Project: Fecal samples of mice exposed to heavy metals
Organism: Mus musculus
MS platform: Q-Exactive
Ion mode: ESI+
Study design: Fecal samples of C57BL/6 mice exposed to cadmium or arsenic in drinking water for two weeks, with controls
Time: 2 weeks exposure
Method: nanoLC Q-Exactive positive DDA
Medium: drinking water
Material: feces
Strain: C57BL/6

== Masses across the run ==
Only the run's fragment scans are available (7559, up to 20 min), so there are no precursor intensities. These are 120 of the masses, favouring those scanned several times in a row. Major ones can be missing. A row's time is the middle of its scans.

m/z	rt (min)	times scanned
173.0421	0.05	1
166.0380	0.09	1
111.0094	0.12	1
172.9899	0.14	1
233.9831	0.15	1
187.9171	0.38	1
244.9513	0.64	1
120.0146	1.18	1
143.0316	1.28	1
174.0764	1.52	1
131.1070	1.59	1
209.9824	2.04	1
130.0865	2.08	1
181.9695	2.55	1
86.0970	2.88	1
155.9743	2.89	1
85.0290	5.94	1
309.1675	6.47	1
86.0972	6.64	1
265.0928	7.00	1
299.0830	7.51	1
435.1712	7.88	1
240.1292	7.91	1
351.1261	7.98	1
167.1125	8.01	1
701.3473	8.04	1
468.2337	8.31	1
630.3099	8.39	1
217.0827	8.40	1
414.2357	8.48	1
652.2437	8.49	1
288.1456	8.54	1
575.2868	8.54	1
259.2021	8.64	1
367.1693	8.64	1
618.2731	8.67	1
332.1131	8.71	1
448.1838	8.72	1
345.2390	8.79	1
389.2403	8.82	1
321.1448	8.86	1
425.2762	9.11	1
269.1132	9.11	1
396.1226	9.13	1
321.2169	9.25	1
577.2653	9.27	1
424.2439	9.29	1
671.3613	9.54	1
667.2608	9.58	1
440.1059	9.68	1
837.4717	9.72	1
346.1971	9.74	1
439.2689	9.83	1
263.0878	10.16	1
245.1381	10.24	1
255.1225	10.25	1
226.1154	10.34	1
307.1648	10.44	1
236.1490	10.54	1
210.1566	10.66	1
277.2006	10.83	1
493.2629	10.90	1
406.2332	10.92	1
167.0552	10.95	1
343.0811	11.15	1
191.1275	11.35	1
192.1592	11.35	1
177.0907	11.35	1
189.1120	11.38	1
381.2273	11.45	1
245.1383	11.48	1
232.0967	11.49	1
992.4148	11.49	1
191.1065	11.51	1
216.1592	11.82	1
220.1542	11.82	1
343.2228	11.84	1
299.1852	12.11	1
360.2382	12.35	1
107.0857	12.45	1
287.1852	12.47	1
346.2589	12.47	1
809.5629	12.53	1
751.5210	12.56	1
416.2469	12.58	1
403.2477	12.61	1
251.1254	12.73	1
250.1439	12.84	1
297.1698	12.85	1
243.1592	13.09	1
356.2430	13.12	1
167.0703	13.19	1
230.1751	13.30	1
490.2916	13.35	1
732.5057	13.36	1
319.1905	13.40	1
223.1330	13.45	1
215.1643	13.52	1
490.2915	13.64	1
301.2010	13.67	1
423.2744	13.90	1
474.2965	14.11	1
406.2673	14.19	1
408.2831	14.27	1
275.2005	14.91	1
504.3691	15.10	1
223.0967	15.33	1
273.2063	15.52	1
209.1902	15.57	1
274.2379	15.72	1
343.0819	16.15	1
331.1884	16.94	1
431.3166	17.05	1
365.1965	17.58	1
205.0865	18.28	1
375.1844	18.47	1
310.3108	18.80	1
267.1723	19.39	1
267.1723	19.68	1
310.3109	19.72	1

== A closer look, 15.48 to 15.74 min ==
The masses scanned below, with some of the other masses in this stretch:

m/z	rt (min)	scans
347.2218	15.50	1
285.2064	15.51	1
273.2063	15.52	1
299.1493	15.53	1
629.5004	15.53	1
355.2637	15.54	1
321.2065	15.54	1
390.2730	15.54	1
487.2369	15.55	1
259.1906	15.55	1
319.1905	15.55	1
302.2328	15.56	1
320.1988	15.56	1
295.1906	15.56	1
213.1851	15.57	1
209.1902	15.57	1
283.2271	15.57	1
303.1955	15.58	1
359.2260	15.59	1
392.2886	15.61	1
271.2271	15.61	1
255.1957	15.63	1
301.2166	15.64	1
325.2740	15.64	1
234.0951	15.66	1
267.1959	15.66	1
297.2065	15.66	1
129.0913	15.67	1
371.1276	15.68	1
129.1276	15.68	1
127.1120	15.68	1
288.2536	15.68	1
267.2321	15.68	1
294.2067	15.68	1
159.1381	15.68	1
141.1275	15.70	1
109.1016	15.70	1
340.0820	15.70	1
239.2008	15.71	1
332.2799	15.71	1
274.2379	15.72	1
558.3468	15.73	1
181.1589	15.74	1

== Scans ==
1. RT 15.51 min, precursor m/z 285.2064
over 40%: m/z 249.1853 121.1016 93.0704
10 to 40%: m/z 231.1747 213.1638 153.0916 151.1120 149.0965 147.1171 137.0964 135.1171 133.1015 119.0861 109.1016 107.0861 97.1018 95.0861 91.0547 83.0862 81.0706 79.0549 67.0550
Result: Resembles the [M+H-H2O]+ spectrum of FA 18:2;O3 (m/z 311.2217); the precursor differs by -C2H2. That gives C16H29O4+. The link is tentative.
Assigned peaks:
- 67.0550: C5H7+
- 79.0549: C6H7+
- 81.0706: C6H9+
- 83.0862: C6H11+
- 91.0547: C7H7+
- 93.0704: C7H9+ (C9H20O4 lost)
- 95.0861: C7H11+ (C9H18O4 lost)
- 97.1018: C7H13+ (C9H16O4 lost)
- 107.0861: C8H11+ (C8H18O4 lost)
- 109.1016: C8H13+ (C8H16O4 lost)
- 119.0861: C9H11+
- 121.1016: C9H13+ (C7H16O4 lost)
- 133.1015: C10H13+
- 135.1171: C10H15+ (C6H14O4 lost)
- 137.0964: C9H13O+ (C7H16O3 lost)
- 147.1171: C11H15+
- 149.0965: C10H13O+
- 151.1120: C10H15O+ (C6H14O3 lost)
- 213.1638: C16H21+
- 231.1747: C16H23O+ (3 H2O lost)
- 249.1853: C16H25O2+ (2 H2O lost)

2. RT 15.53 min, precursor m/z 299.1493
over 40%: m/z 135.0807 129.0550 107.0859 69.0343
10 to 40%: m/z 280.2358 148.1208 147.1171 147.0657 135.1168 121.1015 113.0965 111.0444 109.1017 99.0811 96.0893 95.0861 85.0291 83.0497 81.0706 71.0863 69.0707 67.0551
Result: Ion formula C15H23O6+; adduct and structure open. This ion alone may not settle the call.
Assigned peaks:
- 67.0551: C5H7+
- 69.0343: C4H5O+
- 69.0707: C5H9+
- 71.0863: C5H11+
- 81.0706: C6H9+
- 83.0497: C5H7O+
- 85.0291: C4H5O2+
- 95.0861: C7H11+
- 99.0811: C6H11O+
- 107.0859: C8H11+ (C7H12O6 lost)
- 109.1017: C8H13+ (C7H10O6 lost)
- 111.0444: C6H7O2+ (C9H16O4 lost)
- 113.0965: C7H13O+ (C8H10O5 lost)
- 121.1015: C9H13+ (C6H10O6 lost)
- 129.0550: C6H9O3+ (C9H14O3 lost)
- 135.0807: C9H11O+ (C6H12O5 lost)
- 135.1168: C10H15+ (C5H8O6 lost)
- 147.0657: C6H11O4+ (C9H12O2 lost)
- 147.1171: C11H15+ (C4H8O6 lost)

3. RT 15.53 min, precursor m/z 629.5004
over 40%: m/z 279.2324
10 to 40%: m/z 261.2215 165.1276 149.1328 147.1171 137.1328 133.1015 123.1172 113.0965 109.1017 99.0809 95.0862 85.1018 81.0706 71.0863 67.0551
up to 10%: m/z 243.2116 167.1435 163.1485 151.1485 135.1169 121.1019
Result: Ion formula C36H69O8+; adduct and structure open.
Assigned peaks:
- 67.0551: C5H7+
- 71.0863: C5H11+
- 81.0706: C6H9+
- 85.1018: C6H13+
- 95.0862: C7H11+
- 99.0809: C6H11O+
- 109.1017: C8H13+
- 113.0965: C7H13O+
- 121.1019: C9H13+
- 123.1172: C9H15+
- 133.1015: C10H13+
- 135.1169: C10H15+
- 137.1328: C10H17+
- 147.1171: C11H15+
- 149.1328: C11H17+
- 151.1485: C11H19+
- 163.1485: C12H19+
- 165.1276: C11H17O+
- 167.1435: C11H19O+
- 243.2116: C18H27+
- 261.2215: C18H29O+
- 279.2324: C18H31O2+

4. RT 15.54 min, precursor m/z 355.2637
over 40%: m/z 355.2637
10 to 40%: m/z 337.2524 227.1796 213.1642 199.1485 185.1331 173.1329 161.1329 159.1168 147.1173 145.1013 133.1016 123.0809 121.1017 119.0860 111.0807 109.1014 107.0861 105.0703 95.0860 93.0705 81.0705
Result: Tentative composition C24H35O2+.
Assigned peaks:
- 81.0705: C6H9+
- 93.0705: C7H9+
- 95.0860: C7H11+
- 105.0703: C8H9+
- 107.0861: C8H11+
- 109.1014: C8H13+
- 111.0807: C7H11O+
- 119.0860: C9H11+
- 121.1017: C9H13+
- 123.0809: C8H11O+
- 133.1016: C10H13+
- 145.1013: C11H13+
- 147.1173: C11H15+
- 159.1168: C12H15+ (C12H20O2 lost)
- 161.1329: C12H17+ (C12H18O2 lost)
- 173.1329: C13H17+ (C11H18O2 lost)
- 185.1331: C14H17+ (C10H18O2 lost)
- 199.1485: C15H19+ (C9H16O2 lost)
- 213.1642: C16H21+ (C8H14O2 lost)
- 227.1796: C17H23+ (C7H12O2 lost)
- 337.2524: C24H33O+ (H2O lost)
- 355.2637: C24H35O2+ precursor

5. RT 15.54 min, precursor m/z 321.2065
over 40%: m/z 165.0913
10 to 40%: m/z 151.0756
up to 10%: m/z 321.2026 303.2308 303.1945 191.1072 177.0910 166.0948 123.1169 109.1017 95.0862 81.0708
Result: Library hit: 5'-Carboxy-alpha-chromanol; C19H28O4; [M+H]+; Cc1c(C)c(O)c(C)c2c1OC(C)(CCCC(C)C(=O)O)CC2.
Assigned peaks:
- 81.0708: C6H9+
- 95.0862: C7H11+
- 109.1017: C8H13+
- 123.1169: C9H15+ (C10H14O4 lost)
- 165.0913: C10H13O2+ (C9H16O2 lost)

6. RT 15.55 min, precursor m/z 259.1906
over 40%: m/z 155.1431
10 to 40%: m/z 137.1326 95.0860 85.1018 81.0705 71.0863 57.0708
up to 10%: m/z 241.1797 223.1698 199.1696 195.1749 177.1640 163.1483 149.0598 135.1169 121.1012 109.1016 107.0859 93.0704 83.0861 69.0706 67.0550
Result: Ion C14H27O4+, likely [M+H]+ of C14H26O4; structure open.
Chance of each structure for C14H26O4 [M+H]+:
- CCCCCCCCCC(=O)CC(O)CC(=O)O (in silico), p=0.17
- something else, p=0.83
Assigned peaks:
- 57.0708: C4H9+
- 67.0550: C5H7+ (C9H20O4 lost)
- 69.0706: C5H9+ (C9H18O4 lost)
- 71.0863: C5H11+ (C9H16O4 lost)
- 81.0705: C6H9+ (C8H18O4 lost)
- 83.0861: C6H11+ (C8H16O4 lost)
- 85.1018: C6H13+ (C8H14O4 lost)
- 93.0704: C7H9+
- 95.0860: C7H11+ (C7H16O4 lost)
- 107.0859: C8H11+
- 109.1016: C8H13+ (C6H14O4 lost)
- 121.1012: C9H13+
- 135.1169: C10H15+
- 137.1326: C10H17+ (C4H10O4 lost)
- 155.1431: C10H19O+ (C4H8O3 lost)
- 177.1640: C13H21+
- 195.1749: C13H23O+ (CH2O2 + H2O lost)
- 199.1696: C12H23O2+ (C2H4O2 lost)
- 223.1698: C14H23O2+ (2 H2O lost)
- 241.1797: C14H25O3+ (H2O lost)

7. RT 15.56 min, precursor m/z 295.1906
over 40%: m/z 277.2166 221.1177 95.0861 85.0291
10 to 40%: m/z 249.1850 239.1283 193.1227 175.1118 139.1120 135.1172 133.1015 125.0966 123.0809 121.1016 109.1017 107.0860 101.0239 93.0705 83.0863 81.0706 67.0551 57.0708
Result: Ion formula C17H27O4+; adduct and structure open.
Assigned peaks:
- 57.0708: C4H9+
- 67.0551: C5H7+
- 81.0706: C6H9+
- 83.0863: C6H11+
- 85.0291: C4H5O2+
- 93.0705: C7H9+
- 95.0861: C7H11+
- 101.0239: C4H5O3+ (C13H22O lost)
- 107.0860: C8H11+ (C9H16O4 lost)
- 109.1017: C8H13+ (C9H14O4 lost)
- 121.1016: C9H13+ (C8H14O4 lost)
- 123.0809: C8H11O+ (C9H16O3 lost)
- 125.0966: C8H13O+ (C9H14O3 lost)
- 133.1015: C10H13+ (C7H14O4 lost)
- 135.1172: C10H15+ (C7H12O4 lost)
- 139.1120: C9H15O+ (C8H12O3 lost)
- 175.1118: C12H15O+ (C5H12O3 lost)
- 193.1227: C12H17O2+ (C5H10O2 lost)
- 221.1177: C13H17O3+ (C4H10O lost)
- 239.1283: C13H19O4+ (C4H8 lost)
- 249.1850: C16H25O2+ (CH2O2 lost)

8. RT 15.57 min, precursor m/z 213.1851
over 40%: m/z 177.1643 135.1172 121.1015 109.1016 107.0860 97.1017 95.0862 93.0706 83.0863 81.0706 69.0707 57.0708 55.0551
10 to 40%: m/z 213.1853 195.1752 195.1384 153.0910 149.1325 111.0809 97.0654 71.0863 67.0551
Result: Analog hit: FA 14:1 | [M+H]+ | delta -14.0157 | -CH2. Ion C13H25O2+, neutral C13H24O2. Suggests one CH2 fewer (demethylated form or lower homolog). The formula is firmer than the structure.
Assigned peaks:
- 55.0551: C4H7+ (C9H18O2 lost)
- 57.0708: C4H9+ (C9H16O2 lost)
- 67.0551: C5H7+ (C8H18O2 lost)
- 69.0707: C5H9+ (C8H16O2 lost)
- 71.0863: C5H11+ (C8H14O2 lost)
- 81.0706: C6H9+ (C7H16O2 lost)
- 83.0863: C6H11+ (C7H14O2 lost)
- 93.0706: C7H9+
- 95.0862: C7H11+ (C6H14O2 lost)
- 97.0654: C6H9O+ (C7H16O lost)
- 97.1017: C7H13+ (C6H12O2 lost)
- 107.0860: C8H11+
- 109.1016: C8H13+ (C5H12O2 lost)
- 111.0809: C7H11O+ (C6H14O lost)
- 135.1172: C10H15+
- 149.1325: C11H17+
- 177.1643: C13H21+ (2 H2O lost)
- 195.1752: C13H23O+ (H2O lost)
- 213.1853: C13H25O2+ precursor

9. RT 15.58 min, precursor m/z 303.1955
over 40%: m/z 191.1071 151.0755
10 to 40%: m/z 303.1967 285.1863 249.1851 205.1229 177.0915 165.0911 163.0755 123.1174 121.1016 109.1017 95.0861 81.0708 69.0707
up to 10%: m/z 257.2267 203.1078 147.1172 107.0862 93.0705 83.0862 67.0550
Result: Comes out with scan 5, and together they fit one molecule, C19H28O4, as [M+H]+ there and [M+H-H2O]+ here. So this ion is probably C19H27O3+.
Assigned peaks:
- 67.0550: C5H7+
- 69.0707: C5H9+
- 81.0708: C6H9+
- 83.0862: C6H11+
- 93.0705: C7H9+
- 95.0861: C7H11+
- 107.0862: C8H11+ (C11H16O3 lost)
- 109.1017: C8H13+ (C11H14O3 lost)
- 121.1016: C9H13+ (C10H14O3 lost)
- 123.1174: C9H15+ (C10H12O3 lost)
- 147.1172: C11H15+ (C8H12O3 lost)
- 151.0755: C9H11O2+ (C10H16O lost)
- 163.0755: C10H11O2+ (C9H16O lost)
- 165.0911: C10H13O2+ (C9H14O lost)
- 177.0915: C11H13O2+ (C8H14O lost)
- 191.1071: C12H15O2+ (C7H12O lost)
- 203.1078: C13H15O2+ (C6H12O lost)
- 205.1229: C13H17O2+ (C6H10O lost)
- 249.1851: C16H25O2+ (C3H2O lost)
- 285.1863: C19H25O2+ (H2O lost)
- 303.1967: C19H27O3+ precursor

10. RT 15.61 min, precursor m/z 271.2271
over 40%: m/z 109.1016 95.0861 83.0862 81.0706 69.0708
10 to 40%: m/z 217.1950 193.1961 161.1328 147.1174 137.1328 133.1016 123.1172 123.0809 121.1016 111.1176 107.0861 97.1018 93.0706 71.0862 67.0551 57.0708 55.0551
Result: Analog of FA 18:2;O; mass difference -26.0157, -C2H2. Ion C16H31O3+, neutral C16H30O3. Probably C2H2 fewer; the site is not known. The formula is firmer than the structure.
Assigned peaks:
- 55.0551: C4H7+
- 57.0708: C4H9+
- 67.0551: C5H7+
- 69.0708: C5H9+
- 71.0862: C5H11+
- 81.0706: C6H9+ (C10H22O3 lost)
- 83.0862: C6H11+ (C10H20O3 lost)
- 93.0706: C7H9+
- 95.0861: C7H11+ (C9H20O3 lost)
- 97.1018: C7H13+ (C9H18O3 lost)
- 107.0861: C8H11+
- 109.1016: C8H13+ (C8H18O3 lost)
- 111.1176: C8H15+ (C8H16O3 lost)
- 121.1016: C9H13+
- 123.1172: C9H15+ (C7H16O3 lost)
- 133.1016: C10H13+
- 137.1328: C10H17+ (C6H14O3 lost)
- 147.1174: C11H15+
- 217.1950: C16H25+ (3 H2O lost)

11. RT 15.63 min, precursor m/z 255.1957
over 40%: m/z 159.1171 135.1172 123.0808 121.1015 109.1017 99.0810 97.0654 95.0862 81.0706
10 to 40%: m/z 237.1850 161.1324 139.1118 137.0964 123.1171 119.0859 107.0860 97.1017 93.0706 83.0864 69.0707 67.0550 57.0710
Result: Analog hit: 8-hydroxy-8-(3-octyloxiran-2-yl)octanoic acid | CCCCCCCCC1OC1C(O)CCCCCCC(=O)O | [M+H-H2O]+ | delta -42.0470 | -C3H6. Ion formula C15H27O3+. The link is tentative.
Assigned peaks:
- 57.0710: C4H9+ (C11H18O3 lost)
- 67.0550: C5H7+ (C10H20O3 lost)
- 69.0707: C5H9+ (C10H18O3 lost)
- 81.0706: C6H9+ (C9H18O3 lost)
- 83.0864: C6H11+ (C9H16O3 lost)
- 93.0706: C7H9+ (C8H18O3 lost)
- 95.0862: C7H11+ (C8H16O3 lost)
- 97.0654: C6H9O+ (C9H18O2 lost)
- 97.1017: C7H13+ (C8H14O3 lost)
- 99.0810: C6H11O+ (C9H16O2 lost)
- 107.0860: C8H11+ (C7H16O3 lost)
- 109.1017: C8H13+ (C7H14O3 lost)
- 119.0859: C9H11+
- 121.1015: C9H13+ (C6H14O3 lost)
- 123.0808: C8H11O+ (C7H16O2 lost)
- 123.1171: C9H15+ (C6H12O3 lost)
- 135.1172: C10H15+ (C5H12O3 lost)
- 137.0964: C9H13O+ (C6H14O2 lost)
- 159.1171: C12H15+
- 161.1324: C12H17+
- 237.1850: C15H25O2+ (H2O lost)

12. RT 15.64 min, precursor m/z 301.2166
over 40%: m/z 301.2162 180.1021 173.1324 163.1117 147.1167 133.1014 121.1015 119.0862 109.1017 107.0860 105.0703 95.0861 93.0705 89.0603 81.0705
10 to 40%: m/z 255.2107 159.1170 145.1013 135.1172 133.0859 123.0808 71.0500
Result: Ion formula C20H29O2+; adduct and structure open.
Assigned peaks:
- 71.0500: C4H7O+
- 81.0705: C6H9+
- 93.0705: C7H9+
- 95.0861: C7H11+
- 105.0703: C8H9+ (C12H20O2 lost)
- 107.0860: C8H11+ (C12H18O2 lost)
- 109.1017: C8H13+ (C12H16O2 lost)
- 119.0862: C9H11+ (C11H18O2 lost)
- 121.1015: C9H13+ (C11H16O2 lost)
- 123.0808: C8H11O+ (C12H18O lost)
- 133.1014: C10H13+ (C10H16O2 lost)
- 135.1172: C10H15+ (C10H14O2 lost)
- 145.1013: C11H13+ (C9H16O2 lost)
- 147.1167: C11H15+ (C9H14O2 lost)
- 159.1170: C12H15+ (C8H14O2 lost)
- 163.1117: C11H15O+ (C9H14O lost)
- 173.1324: C13H17+ (C7H12O2 lost)
- 255.2107: C19H27+ (CH2O2 lost)
- 301.2162: C20H29O2+ precursor

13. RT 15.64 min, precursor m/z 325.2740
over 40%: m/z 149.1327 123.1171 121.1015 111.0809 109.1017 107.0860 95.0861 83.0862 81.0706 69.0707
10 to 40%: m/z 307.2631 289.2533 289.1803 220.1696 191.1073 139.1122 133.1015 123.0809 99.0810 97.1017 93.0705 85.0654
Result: Ion formula C20H37O3+; adduct and structure open.
Assigned peaks:
- 69.0707: C5H9+
- 81.0706: C6H9+
- 83.0862: C6H11+
- 85.0654: C5H9O+
- 93.0705: C7H9+
- 95.0861: C7H11+
- 97.1017: C7H13+
- 99.0810: C6H11O+
- 107.0860: C8H11+
- 109.1017: C8H13+
- 111.0809: C7H11O+
- 121.1015: C9H13+
- 123.0809: C8H11O+
- 123.1171: C9H15+
- 133.1015: C10H13+
- 139.1122: C9H15O+ (C11H22O2 lost)
- 149.1327: C11H17+ (C9H20O3 lost)
- 289.2533: C20H33O+ (2 H2O lost)
- 307.2631: C20H35O2+ (H2O lost)

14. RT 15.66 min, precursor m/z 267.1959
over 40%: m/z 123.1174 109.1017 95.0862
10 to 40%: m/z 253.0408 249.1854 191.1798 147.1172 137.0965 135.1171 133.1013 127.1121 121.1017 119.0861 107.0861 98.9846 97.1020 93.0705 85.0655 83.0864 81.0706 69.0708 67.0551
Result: Ion formula C16H27O3+; adduct and structure open.
Assigned peaks:
- 67.0551: C5H7+
- 69.0708: C5H9+ (C11H18O3 lost)
- 81.0706: C6H9+ (C10H18O3 lost)
- 83.0864: C6H11+ (C10H16O3 lost)
- 85.0655: C5H9O+ (C11H18O2 lost)
- 93.0705: C7H9+ (C9H18O3 lost)
- 95.0862: C7H11+ (C9H16O3 lost)
- 97.1020: C7H13+ (C9H14O3 lost)
- 107.0861: C8H11+ (C8H16O3 lost)
- 109.1017: C8H13+ (C8H14O3 lost)
- 119.0861: C9H11+ (C7H16O3 lost)
- 121.1017: C9H13+ (C7H14O3 lost)
- 123.1174: C9H15+ (C7H12O3 lost)
- 127.1121: C8H15O+ (C8H12O2 lost)
- 133.1013: C10H13+ (C6H14O3 lost)
- 135.1171: C10H15+ (C6H12O3 lost)
- 137.0965: C9H13O+ (C7H14O2 lost)
- 147.1172: C11H15+ (C5H12O3 lost)
- 191.1798: C14H23+ (C2H4O3 lost)
- 249.1854: C16H25O2+ (H2O lost)

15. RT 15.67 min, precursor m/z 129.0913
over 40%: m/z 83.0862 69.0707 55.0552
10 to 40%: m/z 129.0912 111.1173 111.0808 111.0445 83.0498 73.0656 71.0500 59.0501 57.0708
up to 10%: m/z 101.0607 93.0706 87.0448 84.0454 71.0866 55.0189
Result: Ion C7H13O2+, likely [M+H]+ of C7H12O2; structure open.
Assigned peaks:
- 55.0552: C4H7+ (C3H6O2 lost)
- 57.0708: C4H9+ (C3H4O2 lost)
- 59.0501: C3H7O+ (C4H6O lost)
- 69.0707: C5H9+ (C2H4O2 lost)
- 71.0500: C4H7O+ (C3H6O lost)
- 71.0866: C5H11+ (C2H2O2 lost)
- 73.0656: C4H9O+ (C3H4O lost)
- 83.0498: C5H7O+ (C2H6O lost)
- 83.0862: C6H11+ (CH2O2 lost)
- 93.0706: C7H9+ (2 H2O lost)
- 101.0607: C5H9O2+ (C2H4 lost)
- 111.0808: C7H11O+ (H2O lost)
- 129.0912: C7H13O2+ precursor

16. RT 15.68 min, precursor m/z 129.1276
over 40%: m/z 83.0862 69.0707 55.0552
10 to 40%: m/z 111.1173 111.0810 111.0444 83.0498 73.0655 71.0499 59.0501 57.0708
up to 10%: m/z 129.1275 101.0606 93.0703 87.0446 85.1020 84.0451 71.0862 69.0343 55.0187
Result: Ion formula C8H17O+; adduct and structure open.
Assigned peaks:
- 55.0552: C4H7+ (C4H10O lost)
- 57.0708: C4H9+ (C4H8O lost)
- 59.0501: C3H7O+ (C5H10 lost)
- 69.0707: C5H9+ (C3H8O lost)
- 71.0499: C4H7O+ (C4H10 lost)
- 71.0862: C5H11+ (C3H6O lost)
- 73.0655: C4H9O+ (C4H8 lost)
- 83.0862: C6H11+ (C2H6O lost)
- 111.1173: C8H15+ (H2O lost)
- 129.1275: C8H17O+ precursor

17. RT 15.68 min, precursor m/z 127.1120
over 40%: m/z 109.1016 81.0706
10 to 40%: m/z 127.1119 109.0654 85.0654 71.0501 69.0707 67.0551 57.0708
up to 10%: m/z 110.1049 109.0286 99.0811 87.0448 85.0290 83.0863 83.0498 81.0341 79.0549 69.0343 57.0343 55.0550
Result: Ion formula C8H15O+; adduct and structure open.
Assigned peaks:
- 55.0550: C4H7+ (C4H8O lost)
- 57.0343: C3H5O+ (C5H10 lost)
- 57.0708: C4H9+ (C4H6O lost)
- 67.0551: C5H7+ (C3H8O lost)
- 69.0707: C5H9+ (C3H6O lost)
- 71.0501: C4H7O+ (C4H8 lost)
- 79.0549: C6H7+
- 81.0706: C6H9+ (C2H6O lost)
- 85.0654: C5H9O+ (C3H6 lost)
- 109.1016: C8H13+ (H2O lost)
- 127.1119: C8H15O+ precursor

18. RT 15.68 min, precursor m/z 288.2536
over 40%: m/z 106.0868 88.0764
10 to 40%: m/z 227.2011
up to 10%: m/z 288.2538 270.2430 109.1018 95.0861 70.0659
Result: Lauryl diethanolamide, C16H33NO3, [M+H]+, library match (level 2). SMILES CCCCCCCCCCCC(=O)N(CCO)CCO Chain, branch and double-bond positions are not determined.
Assigned peaks:
- 70.0659: C4H8N+
- 88.0764: C4H10NO+
- 95.0861: C7H11+
- 106.0868: C4H12NO2+ (C12H22O lost)
- 109.1018: C8H13+
- 227.2011: C14H27O2+ (C2H7NO lost)
- 270.2430: C16H32NO2+ (H2O lost)
- 288.2538: C16H34NO3+ precursor

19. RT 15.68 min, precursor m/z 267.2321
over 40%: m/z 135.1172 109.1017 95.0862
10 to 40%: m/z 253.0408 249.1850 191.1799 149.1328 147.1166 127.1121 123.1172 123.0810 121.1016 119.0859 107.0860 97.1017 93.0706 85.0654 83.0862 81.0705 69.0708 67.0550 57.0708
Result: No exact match. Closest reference: FA 18:1 ([M+H]+ 283.2632), shifted by -16.0313 (-CH4). So [M+H]+ of C17H30O2. The link is tentative.
Assigned peaks:
- 57.0708: C4H9+
- 67.0550: C5H7+
- 69.0708: C5H9+ (C12H22O2 lost)
- 81.0705: C6H9+ (C11H22O2 lost)
- 83.0862: C6H11+ (C11H20O2 lost)
- 85.0654: C5H9O+ (C12H22O lost)
- 93.0706: C7H9+ (C10H22O2 lost)
- 95.0862: C7H11+ (C10H20O2 lost)
- 97.1017: C7H13+ (C10H18O2 lost)
- 107.0860: C8H11+ (C9H20O2 lost)
- 109.1017: C8H13+ (C9H18O2 lost)
- 119.0859: C9H11+
- 121.1016: C9H13+ (C8H18O2 lost)
- 123.0810: C8H11O+ (C9H20O lost)
- 123.1172: C9H15+ (C8H16O2 lost)
- 127.1121: C8H15O+ (C9H16O lost)
- 135.1172: C10H15+ (C7H16O2 lost)
- 149.1328: C11H17+ (C6H14O2 lost)

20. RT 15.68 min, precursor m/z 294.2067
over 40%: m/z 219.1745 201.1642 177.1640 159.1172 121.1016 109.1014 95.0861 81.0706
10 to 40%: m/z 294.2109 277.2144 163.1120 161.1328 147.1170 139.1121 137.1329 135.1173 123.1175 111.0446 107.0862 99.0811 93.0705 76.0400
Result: Ion formula C17H28NO3+; adduct and structure open.
Assigned peaks:
- 76.0400: C2H6NO2+
- 81.0706: C6H9+
- 93.0705: C7H9+
- 95.0861: C7H11+ (C10H17NO3 lost)
- 99.0811: C6H11O+ (C11H17NO2 lost)
- 107.0862: C8H11+ (C9H17NO3 lost)
- 109.1014: C8H13+ (C9H15NO3 lost)
- 111.0446: C6H7O2+ (C11H21NO lost)
- 121.1016: C9H13+ (C8H15NO3 lost)
- 123.1175: C9H15+ (C8H13NO3 lost)
- 135.1173: C10H15+ (C7H13NO3 lost)
- 137.1329: C10H17+ (C7H11NO3 lost)
- 139.1121: C9H15O+ (C8H13NO2 lost)
- 147.1170: C11H15+ (C6H13NO3 lost)
- 159.1172: C12H15+ (C5H13NO3 lost)
- 161.1328: C12H17+ (C5H11NO3 lost)
- 163.1120: C11H15O+ (C6H13NO2 lost)
- 177.1640: C13H21+ (C4H7NO3 lost)
- 201.1642: C15H21+ (C2H7NO3 lost)
- 219.1745: C15H23O+ (C2H5NO2 lost)
- 294.2109: C17H28NO3+ precursor

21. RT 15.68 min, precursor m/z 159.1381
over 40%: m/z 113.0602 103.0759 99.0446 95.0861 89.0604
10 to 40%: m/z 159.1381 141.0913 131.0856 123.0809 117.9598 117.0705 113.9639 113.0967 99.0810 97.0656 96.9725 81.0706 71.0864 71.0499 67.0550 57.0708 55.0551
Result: Ion C9H19O2+, likely [M+H]+ of C9H18O2; structure open.
Chance of each structure for C9H18O2 [M+H]+:
- Perlargonic acid, CCCCCCCCC(=O)O, p=0.15
- 7-methyloctanoic acid, CC(C)CCCCCC(=O)O, p=0.14
- 6-methyloctanoic acid, CCC(C)CCCCC(=O)O, p=0.08
- 4-Methyl-octanoic Acid, CCCCC(C)CCC(=O)O, p=0.07
- something else, p=0.56
Assigned peaks:
- 55.0551: C4H7+ (C5H12O2 lost)
- 57.0708: C4H9+ (C5H10O2 lost)
- 67.0550: C5H7+
- 71.0499: C4H7O+ (C5H12O lost)
- 71.0864: C5H11+ (C4H8O2 lost)
- 81.0706: C6H9+
- 95.0861: C7H11+
- 97.0656: C6H9O+
- 99.0810: C6H11O+ (C3H8O lost)
- 103.0759: C5H11O2+ (C4H8 lost)
- 113.0967: C7H13O+ (C2H6O lost)
- 159.1381: C9H19O2+ precursor

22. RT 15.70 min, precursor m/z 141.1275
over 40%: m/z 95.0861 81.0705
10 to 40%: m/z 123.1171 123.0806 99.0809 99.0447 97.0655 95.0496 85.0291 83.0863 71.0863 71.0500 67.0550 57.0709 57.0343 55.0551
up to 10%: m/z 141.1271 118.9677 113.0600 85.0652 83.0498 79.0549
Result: Ion C9H17O+, likely [M+H]+ of C9H16O; structure open.
Assigned peaks:
- 55.0551: C4H7+ (C5H10O lost)
- 57.0343: C3H5O+ (C6H12 lost)
- 57.0709: C4H9+ (C5H8O lost)
- 67.0550: C5H7+ (C4H10O lost)
- 71.0500: C4H7O+ (C5H10 lost)
- 71.0863: C5H11+ (C4H6O lost)
- 79.0549: C6H7+
- 81.0705: C6H9+ (C3H8O lost)
- 83.0498: C5H7O+ (C4H10 lost)
- 83.0863: C6H11+ (C3H6O lost)
- 85.0652: C5H9O+ (C4H8 lost)
- 95.0861: C7H11+ (C2H6O lost)
- 97.0655: C6H9O+ (C3H8 lost)
- 99.0809: C6H11O+ (C3H6 lost)
- 123.1171: C9H15+ (H2O lost)
- 141.1271: C9H17O+ precursor

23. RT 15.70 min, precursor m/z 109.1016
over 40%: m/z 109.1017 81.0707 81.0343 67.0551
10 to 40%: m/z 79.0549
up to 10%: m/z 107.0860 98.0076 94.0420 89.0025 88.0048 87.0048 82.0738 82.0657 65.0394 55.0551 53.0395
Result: Ion formula C8H13+; adduct and structure open.
Assigned peaks:
- 55.0551: C4H7+ (C4H6 lost)
- 67.0551: C5H7+ (C3H6 lost)
- 79.0549: C6H7+ (C2H6 lost)
- 81.0707: C6H9+ (C2H4 lost)
- 109.1017: C8H13+ precursor

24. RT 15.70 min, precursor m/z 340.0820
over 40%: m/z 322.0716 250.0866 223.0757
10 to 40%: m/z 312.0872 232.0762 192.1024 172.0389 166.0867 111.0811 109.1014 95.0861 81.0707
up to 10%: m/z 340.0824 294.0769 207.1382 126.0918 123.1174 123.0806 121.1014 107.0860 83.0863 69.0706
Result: Ion C18H14NO6+, likely [M+H]+ of C18H13NO6; structure open.
Assigned peaks:
- 223.0757: C15H11O2+ (C3H3NO4 lost)
- 232.0762: C16H10NO+ (C2H4O5 lost)
- 250.0866: C16H12NO2+ (C2H2O4 lost)
- 294.0769: C17H12NO4+ (CH2O2 lost)
- 312.0872: C17H14NO5+ (CO lost)
- 322.0716: C18H12NO5+ (H2O lost)
- 340.0824: C18H14NO6+ precursor

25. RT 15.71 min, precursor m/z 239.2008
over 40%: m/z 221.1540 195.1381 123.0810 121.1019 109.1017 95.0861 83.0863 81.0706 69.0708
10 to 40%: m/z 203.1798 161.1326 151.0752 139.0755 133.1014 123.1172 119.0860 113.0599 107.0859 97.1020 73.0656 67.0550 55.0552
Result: Ion formula C15H27O2+; adduct and structure open.
Assigned peaks:
- 55.0552: C4H7+ (C11H20O2 lost)
- 67.0550: C5H7+ (C10H20O2 lost)
- 69.0708: C5H9+ (C10H18O2 lost)
- 73.0656: C4H9O+ (C11H18O lost)
- 81.0706: C6H9+ (C9H18O2 lost)
- 83.0863: C6H11+ (C9H16O2 lost)
- 95.0861: C7H11+ (C8H16O2 lost)
- 97.1020: C7H13+ (C8H14O2 lost)
- 107.0859: C8H11+ (C7H16O2 lost)
- 109.1017: C8H13+ (C7H14O2 lost)
- 113.0599: C6H9O2+ (C9H18 lost)
- 119.0860: C9H11+
- 121.1019: C9H13+ (C6H14O2 lost)
- 123.0810: C8H11O+ (C7H16O lost)
- 123.1172: C9H15+ (C6H12O2 lost)
- 139.0755: C8H11O2+ (C7H16 lost)
- 161.1326: C12H17+
- 195.1381: C12H19O2+ (C3H8 lost)
- 203.1798: C15H23+ (2 H2O lost)

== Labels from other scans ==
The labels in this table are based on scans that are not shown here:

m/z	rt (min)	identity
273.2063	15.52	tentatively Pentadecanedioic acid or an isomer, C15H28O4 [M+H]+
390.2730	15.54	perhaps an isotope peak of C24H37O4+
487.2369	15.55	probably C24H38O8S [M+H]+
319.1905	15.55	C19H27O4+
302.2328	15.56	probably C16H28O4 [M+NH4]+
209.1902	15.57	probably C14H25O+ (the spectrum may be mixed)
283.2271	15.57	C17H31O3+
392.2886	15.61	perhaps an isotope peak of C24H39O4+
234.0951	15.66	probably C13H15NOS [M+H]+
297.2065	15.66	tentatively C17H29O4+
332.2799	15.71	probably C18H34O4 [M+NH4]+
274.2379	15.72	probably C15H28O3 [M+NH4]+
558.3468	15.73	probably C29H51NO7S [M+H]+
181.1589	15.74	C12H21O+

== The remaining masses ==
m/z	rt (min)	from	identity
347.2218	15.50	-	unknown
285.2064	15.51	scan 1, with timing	probably [M+H]+ of the molecule that gives 302.2328 (C16H28O4)
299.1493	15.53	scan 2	probably C15H23O6+
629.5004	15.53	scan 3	C36H69O8+
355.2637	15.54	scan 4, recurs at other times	tentatively C24H35O2+ (perhaps background, or a peak's tail)
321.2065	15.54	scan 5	putatively 5'-Carboxy-alpha-chromanol, C19H28O4 [M+H]+
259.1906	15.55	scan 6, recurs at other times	probably C14H26O4 [M+H]+ (perhaps background, or a peak's tail)
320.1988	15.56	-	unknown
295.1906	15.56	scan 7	C17H27O4+
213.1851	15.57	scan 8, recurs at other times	probably C13H24O2 [M+H]+ (perhaps background, or a peak's tail)
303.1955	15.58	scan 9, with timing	probably [M+H-H2O]+ of the molecule that gives 321.2065 (putatively 5'-Carboxy-alpha-chromanol)
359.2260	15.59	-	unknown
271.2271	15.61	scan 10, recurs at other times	C16H31O3+ (perhaps background, or a peak's tail)
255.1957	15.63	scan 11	C15H27O3+
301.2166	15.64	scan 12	C20H29O2+
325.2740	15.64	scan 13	C20H37O3+
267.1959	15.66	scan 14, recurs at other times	C16H27O3+ (perhaps background, or a peak's tail)
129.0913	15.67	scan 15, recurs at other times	probably C7H12O2 [M+H]+ (perhaps background, or a peak's tail)
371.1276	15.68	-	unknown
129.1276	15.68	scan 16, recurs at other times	C8H17O+ (perhaps background, or a peak's tail)
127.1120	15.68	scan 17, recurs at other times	C8H15O+ (perhaps background, or a peak's tail)
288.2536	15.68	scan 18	putatively Lauryl diethanolamide or an isomer, C16H33NO3 [M+H]+, usually a lab contaminant
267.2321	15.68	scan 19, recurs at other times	probably C17H30O2 [M+H]+ (perhaps background, or a peak's tail)
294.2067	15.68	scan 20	C17H28NO3+
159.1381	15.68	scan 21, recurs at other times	probably C9H18O2 [M+H]+ (perhaps background, or a peak's tail)
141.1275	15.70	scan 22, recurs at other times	probably C9H16O [M+H]+ (perhaps background, or a peak's tail)
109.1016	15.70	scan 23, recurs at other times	C8H13+ (perhaps background, or a peak's tail)
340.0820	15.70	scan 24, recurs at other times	probably C18H13NO6 [M+H]+ (perhaps background, or a peak's tail)
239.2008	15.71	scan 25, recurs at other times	C15H27O2+ (perhaps background, or a peak's tail)

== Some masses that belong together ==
- At 15.54 min, 2 masses probably come from one molecule, putatively 5'-Carboxy-alpha-chromanol (C19H28O4): 321.2065 [M+H]+ and 303.1955 [M+H-H2O]+.
- At 15.56 min, 2 masses probably come from one molecule, C16H28O4: 302.2328 [M+NH4]+ and 285.2064 [M+H]+.